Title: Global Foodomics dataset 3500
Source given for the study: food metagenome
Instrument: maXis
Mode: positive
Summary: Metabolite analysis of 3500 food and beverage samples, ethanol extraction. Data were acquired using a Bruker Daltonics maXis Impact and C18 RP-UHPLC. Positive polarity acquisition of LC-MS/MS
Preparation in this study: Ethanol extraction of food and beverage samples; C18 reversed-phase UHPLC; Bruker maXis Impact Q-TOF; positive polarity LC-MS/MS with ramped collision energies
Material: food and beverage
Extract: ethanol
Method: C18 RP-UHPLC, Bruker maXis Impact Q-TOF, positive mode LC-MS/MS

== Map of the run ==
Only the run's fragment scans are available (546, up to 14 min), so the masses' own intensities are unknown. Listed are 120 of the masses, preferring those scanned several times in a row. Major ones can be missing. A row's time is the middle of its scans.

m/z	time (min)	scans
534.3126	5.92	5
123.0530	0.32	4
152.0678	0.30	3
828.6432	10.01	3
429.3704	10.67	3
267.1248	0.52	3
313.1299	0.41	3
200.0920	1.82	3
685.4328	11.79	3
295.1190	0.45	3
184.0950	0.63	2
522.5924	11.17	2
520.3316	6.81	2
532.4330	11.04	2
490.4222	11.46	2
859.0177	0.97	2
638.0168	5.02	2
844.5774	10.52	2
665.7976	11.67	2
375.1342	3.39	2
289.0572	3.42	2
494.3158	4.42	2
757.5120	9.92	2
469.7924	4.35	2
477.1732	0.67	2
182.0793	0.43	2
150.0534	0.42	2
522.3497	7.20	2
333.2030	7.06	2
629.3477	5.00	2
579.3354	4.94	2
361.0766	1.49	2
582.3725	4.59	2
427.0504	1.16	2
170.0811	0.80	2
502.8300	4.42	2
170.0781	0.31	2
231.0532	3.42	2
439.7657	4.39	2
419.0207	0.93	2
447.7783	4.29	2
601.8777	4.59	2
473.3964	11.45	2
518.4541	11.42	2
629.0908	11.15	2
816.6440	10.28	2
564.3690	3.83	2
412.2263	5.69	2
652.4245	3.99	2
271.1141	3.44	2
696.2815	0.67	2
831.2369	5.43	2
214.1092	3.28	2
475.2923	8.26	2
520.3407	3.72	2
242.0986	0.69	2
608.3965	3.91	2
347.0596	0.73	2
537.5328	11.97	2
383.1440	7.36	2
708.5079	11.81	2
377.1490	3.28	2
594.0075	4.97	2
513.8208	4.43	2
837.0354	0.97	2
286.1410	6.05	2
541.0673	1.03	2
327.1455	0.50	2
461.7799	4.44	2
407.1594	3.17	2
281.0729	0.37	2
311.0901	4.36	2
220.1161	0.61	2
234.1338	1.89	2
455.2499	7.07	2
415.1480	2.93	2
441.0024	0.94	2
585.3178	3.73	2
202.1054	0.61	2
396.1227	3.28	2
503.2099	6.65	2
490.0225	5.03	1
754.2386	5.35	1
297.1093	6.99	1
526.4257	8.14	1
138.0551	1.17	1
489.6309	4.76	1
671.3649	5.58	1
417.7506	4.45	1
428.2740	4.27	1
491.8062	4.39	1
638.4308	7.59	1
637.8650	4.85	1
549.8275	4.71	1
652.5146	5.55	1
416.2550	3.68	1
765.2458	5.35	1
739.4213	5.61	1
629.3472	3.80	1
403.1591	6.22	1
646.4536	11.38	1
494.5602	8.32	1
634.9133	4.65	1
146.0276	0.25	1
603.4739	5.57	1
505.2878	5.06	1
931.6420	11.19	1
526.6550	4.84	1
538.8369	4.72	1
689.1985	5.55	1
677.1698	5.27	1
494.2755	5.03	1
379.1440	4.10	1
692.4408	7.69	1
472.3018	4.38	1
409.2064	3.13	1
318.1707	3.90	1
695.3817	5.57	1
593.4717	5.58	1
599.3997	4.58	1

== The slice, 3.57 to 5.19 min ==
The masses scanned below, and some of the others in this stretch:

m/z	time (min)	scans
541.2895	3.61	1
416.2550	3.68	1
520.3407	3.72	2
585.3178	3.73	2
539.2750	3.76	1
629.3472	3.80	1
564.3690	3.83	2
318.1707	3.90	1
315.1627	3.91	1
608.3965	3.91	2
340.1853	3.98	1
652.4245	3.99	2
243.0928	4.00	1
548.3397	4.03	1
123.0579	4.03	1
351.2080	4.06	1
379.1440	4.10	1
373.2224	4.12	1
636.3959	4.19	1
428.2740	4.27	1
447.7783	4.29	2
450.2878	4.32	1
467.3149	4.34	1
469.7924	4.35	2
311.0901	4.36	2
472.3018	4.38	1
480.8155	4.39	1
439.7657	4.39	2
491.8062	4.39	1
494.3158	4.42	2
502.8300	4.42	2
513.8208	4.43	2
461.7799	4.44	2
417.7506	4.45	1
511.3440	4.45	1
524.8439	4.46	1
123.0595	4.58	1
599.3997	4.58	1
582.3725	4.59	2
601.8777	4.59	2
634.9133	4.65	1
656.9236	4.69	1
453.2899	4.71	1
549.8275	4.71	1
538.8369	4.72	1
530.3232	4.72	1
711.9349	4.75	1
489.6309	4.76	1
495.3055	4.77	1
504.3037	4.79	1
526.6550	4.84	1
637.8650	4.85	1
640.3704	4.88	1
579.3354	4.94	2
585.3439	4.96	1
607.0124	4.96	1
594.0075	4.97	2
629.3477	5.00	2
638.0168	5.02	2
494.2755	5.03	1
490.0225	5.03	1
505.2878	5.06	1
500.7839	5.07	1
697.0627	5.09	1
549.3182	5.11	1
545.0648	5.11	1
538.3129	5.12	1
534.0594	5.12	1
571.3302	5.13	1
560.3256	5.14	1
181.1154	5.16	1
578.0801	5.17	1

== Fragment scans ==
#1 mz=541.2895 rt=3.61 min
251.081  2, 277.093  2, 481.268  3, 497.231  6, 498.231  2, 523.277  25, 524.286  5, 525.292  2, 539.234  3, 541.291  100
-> Formula candidates: C30H41N2O7+ 0.30. Losses from the precursor: H2O to 523.277.

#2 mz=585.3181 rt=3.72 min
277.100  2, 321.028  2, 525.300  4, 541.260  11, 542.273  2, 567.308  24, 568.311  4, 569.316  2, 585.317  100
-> Tentative composition C32H45N2O8+.

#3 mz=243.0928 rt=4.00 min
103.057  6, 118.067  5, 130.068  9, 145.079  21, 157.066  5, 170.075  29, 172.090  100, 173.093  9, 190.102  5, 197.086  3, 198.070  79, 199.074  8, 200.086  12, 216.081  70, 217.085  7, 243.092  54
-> Losses from the precursor: HCN to 216.081, HNCO to 200.086, CH3NO to 198.070.

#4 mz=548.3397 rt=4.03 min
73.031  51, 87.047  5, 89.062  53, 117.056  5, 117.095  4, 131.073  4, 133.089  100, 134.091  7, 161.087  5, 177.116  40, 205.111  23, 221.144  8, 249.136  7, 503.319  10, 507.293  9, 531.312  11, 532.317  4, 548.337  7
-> Tentative composition C26H47N5NaO6+. Another ion of the same compound would help confirm this.

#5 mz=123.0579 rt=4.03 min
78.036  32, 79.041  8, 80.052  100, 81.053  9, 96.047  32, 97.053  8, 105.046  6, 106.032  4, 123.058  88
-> Losses from the precursor: HCN to 96.047, HNCO to 80.052, CH3NO to 78.036.

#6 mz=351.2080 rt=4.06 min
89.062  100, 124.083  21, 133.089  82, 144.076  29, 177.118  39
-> Tentative composition C22H27N2O2+. A better scan would help confirm this. Some main peaks are unassigned, so the spectrum may be mixed.

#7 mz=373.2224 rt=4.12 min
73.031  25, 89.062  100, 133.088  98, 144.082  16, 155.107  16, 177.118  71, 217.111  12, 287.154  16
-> Composition C19H33O7+; not identified further. A better scan would help confirm this. Some main peaks are unassigned, so the spectrum may be mixed.

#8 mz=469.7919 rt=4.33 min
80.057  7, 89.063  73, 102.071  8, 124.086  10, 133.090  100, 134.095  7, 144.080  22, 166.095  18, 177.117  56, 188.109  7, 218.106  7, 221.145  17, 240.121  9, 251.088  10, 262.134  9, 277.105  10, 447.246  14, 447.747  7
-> Low-mass fragments fit 144.080 C10H10N+.

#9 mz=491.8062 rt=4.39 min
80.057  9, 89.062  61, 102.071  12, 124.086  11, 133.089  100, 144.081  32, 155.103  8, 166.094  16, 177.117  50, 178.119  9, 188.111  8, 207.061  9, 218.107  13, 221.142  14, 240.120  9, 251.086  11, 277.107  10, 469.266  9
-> Low-mass fragments fit 144.081 C10H10N+.

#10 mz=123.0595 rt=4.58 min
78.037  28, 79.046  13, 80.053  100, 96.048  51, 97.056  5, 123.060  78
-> Losses from the precursor: HCN to 96.048, HNCO to 80.053, CH3NO to 78.037.

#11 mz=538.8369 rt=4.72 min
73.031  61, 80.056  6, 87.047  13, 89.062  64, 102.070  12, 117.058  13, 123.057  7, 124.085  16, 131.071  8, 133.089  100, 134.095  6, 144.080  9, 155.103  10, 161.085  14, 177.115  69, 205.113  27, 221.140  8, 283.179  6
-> Low-mass fragments fit 144.080 C10H10N+, 131.071 C6H11O3+.

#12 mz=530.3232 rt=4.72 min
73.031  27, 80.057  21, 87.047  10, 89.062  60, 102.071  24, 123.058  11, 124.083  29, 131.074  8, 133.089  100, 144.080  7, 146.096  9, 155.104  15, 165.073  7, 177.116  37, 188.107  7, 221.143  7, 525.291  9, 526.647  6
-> Low-mass fragments fit 146.096 C10H12N+, 144.080 C10H10N+.

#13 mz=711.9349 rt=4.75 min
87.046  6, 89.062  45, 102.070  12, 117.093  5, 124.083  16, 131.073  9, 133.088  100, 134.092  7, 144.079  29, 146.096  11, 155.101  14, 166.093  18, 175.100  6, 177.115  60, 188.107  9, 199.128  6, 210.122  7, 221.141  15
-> Low-mass fragments fit 146.096 C10H12N+, 144.079 C10H10N+.

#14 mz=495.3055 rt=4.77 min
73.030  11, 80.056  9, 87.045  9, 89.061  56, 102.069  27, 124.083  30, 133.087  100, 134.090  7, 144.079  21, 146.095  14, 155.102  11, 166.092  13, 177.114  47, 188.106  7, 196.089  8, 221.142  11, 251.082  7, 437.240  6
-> Low-mass fragments fit 146.095 C10H12N+, 144.079 C10H10N+.

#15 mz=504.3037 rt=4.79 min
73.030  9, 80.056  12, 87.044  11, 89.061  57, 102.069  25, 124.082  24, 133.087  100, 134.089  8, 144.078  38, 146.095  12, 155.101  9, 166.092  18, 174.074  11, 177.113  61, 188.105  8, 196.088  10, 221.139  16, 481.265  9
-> Low-mass fragments fit 146.095 C10H12N+, 87.044 C4H7O2+.

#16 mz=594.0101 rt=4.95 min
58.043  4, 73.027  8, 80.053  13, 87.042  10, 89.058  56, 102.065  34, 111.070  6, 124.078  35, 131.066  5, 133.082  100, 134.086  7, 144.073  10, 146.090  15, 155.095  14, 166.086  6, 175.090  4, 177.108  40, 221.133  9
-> Low-mass fragments fit 102.065 C3H8N3O+, 73.027 C3H5O2+.

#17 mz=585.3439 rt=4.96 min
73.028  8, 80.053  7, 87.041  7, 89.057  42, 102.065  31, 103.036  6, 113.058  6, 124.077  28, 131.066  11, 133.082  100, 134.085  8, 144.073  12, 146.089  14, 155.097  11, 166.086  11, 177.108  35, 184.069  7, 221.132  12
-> Tentative composition C34H49O8+. The call may need more than this one scan. Some main peaks are unassigned, so the spectrum may be mixed.

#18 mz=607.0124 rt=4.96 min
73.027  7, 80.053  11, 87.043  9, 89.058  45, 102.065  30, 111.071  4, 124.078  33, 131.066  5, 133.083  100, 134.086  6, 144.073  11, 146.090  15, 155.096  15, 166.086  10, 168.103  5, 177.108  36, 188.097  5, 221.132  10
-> Low-mass fragments fit 102.065 C3H8N3O+, 73.027 C3H5O2+.

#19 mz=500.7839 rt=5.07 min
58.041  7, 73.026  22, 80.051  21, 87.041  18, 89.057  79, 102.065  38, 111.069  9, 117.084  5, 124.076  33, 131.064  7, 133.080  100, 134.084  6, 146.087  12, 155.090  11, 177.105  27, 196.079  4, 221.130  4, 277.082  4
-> Low-mass fragments fit 102.065 C3H8N3O+.

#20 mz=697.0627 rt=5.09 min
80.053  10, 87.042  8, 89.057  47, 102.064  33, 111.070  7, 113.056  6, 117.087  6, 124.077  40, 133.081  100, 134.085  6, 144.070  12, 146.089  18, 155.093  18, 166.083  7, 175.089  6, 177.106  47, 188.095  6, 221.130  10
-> Ion C20H19F2N8O16S+; neutral C20H18F2N8O16S, RDBE 15; structure open.
Annotated peaks: 133.081: C7H11F2+

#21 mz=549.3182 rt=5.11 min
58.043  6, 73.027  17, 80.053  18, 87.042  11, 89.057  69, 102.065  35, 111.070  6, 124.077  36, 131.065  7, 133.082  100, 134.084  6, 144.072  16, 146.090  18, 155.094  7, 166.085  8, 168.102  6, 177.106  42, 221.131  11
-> Low-mass fragments fit 168.102 C9H14NO2+, 73.027 C3H5O2+.

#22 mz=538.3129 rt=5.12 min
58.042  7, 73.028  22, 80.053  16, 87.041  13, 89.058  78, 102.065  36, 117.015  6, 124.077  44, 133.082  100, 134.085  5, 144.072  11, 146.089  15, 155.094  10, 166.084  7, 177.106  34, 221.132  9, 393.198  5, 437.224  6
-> Low-mass fragments fit 102.065 C3H8N3O+, 73.028 C3H5O2+.

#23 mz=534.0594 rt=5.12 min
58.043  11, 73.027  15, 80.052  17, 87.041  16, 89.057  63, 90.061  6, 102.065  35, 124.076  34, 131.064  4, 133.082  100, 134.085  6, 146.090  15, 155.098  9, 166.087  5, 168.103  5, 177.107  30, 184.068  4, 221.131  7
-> Low-mass fragments fit 102.065 C3H8N3O+, 73.027 C3H5O2+.

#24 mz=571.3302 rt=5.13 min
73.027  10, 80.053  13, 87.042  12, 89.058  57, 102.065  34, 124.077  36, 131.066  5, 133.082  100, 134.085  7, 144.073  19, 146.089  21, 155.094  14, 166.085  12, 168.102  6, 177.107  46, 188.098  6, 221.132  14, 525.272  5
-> Low-mass fragments fit 168.102 C9H14NO2+, 102.065 C3H8N3O+.

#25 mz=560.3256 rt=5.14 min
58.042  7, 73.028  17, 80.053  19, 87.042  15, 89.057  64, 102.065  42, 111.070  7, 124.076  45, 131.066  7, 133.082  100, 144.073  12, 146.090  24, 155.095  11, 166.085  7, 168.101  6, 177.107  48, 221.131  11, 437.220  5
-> Low-mass fragments fit 102.065 C3H8N3O+, 73.028 C3H5O2+.

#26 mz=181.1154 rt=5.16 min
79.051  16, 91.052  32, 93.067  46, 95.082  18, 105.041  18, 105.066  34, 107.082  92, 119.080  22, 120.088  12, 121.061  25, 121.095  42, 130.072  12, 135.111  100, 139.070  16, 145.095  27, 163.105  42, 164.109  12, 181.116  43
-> Losses from the precursor: H2O to 163.105. Low-mass fragments fit 135.111 C5H15N2O2+, 119.080 C4H11N2O2+.

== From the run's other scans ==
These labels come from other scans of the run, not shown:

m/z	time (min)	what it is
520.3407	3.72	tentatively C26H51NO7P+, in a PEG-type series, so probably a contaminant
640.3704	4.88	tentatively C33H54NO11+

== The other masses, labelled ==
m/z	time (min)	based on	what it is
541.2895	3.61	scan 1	not assigned
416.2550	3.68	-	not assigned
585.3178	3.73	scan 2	tentatively C32H45N2O8+
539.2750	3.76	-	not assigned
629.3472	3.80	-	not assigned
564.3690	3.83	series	probably an ethoxylated polymer, one of a series with steps of C2H4O
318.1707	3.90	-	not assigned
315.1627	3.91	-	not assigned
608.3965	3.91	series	probably an ethoxylated polymer, one of a series with steps of C2H4O
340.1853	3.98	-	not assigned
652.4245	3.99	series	probably an ethoxylated polymer, one of a series with steps of C2H4O
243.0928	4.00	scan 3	not assigned
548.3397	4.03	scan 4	tentatively C26H47N5NaO6+
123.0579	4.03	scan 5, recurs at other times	not assigned (perhaps background, or a peak's tail)
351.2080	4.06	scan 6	tentatively C22H27N2O2+ (the spectrum may be mixed)
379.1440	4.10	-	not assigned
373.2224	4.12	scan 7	probably C19H33O7+ (the spectrum may be mixed)
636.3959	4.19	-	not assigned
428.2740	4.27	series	probably an ethoxylated polymer, one of a series with steps of C2H4O
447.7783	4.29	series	probably an ethoxylated polymer, one of a series with steps of C2H4O
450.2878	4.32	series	probably an ethoxylated polymer, one of a series with steps of C2H4O
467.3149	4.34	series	probably an ethoxylated polymer, one of a series with steps of C2H4O
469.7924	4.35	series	probably an ethoxylated polymer, one of a series with steps of C2H4O
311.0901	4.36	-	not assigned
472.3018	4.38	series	probably an ethoxylated polymer, one of a series with steps of C2H4O
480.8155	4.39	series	probably an ethoxylated polymer, one of a series with steps of C2H4O
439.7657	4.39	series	probably an ethoxylated polymer, one of a series with steps of C2H4O
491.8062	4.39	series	probably an ethoxylated polymer, one of a series with steps of C2H4O
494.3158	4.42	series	probably an ethoxylated polymer, one of a series with steps of C2H4O
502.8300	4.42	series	probably an ethoxylated polymer, one of a series with steps of C2H4O
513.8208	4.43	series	probably an ethoxylated polymer, one of a series with steps of C2H4O
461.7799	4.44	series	probably an ethoxylated polymer, one of a series with steps of C2H4O
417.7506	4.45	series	probably an ethoxylated polymer, one of a series with steps of C2H4O
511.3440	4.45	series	probably an ethoxylated polymer, one of a series with steps of C2H4O
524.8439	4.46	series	probably an ethoxylated polymer, one of a series with steps of C2H4O
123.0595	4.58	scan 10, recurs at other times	not assigned (perhaps background, or a peak's tail)
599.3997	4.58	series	probably an ethoxylated polymer, one of a series with steps of C2H4O
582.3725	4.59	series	probably an ethoxylated polymer, one of a series with steps of C2H4O
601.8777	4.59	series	probably an ethoxylated polymer, one of a series with steps of C2H4O
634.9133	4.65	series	probably an ethoxylated polymer, one of a series with steps of C2H4O
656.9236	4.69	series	probably an ethoxylated polymer, one of a series with steps of C2H4O
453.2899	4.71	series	probably an ethoxylated polymer, one of a series with steps of C2H4O
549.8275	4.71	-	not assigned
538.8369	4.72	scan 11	not assigned
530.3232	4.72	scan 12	not assigned
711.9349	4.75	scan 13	not assigned
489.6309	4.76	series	probably an ethoxylated polymer, one of a series with steps of C2H4O
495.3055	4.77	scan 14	not assigned
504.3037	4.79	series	probably an ethoxylated polymer, one of a series with steps of C2H4O
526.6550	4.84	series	probably an ethoxylated polymer, one of a series with steps of C2H4O
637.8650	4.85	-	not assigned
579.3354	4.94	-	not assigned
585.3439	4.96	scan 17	tentatively C34H49O8+ (the spectrum may be mixed), in a PEG-type series, so probably a contaminant
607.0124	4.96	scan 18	not assigned
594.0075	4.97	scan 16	not assigned
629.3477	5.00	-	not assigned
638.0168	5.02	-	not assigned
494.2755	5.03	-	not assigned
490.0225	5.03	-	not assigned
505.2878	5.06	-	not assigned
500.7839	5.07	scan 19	not assigned
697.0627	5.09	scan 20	C20H19F2N8O16S+
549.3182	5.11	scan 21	not assigned
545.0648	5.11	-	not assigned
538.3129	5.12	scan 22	not assigned
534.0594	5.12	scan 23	not assigned
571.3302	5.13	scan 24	not assigned
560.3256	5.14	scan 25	not assigned
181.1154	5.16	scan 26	not assigned
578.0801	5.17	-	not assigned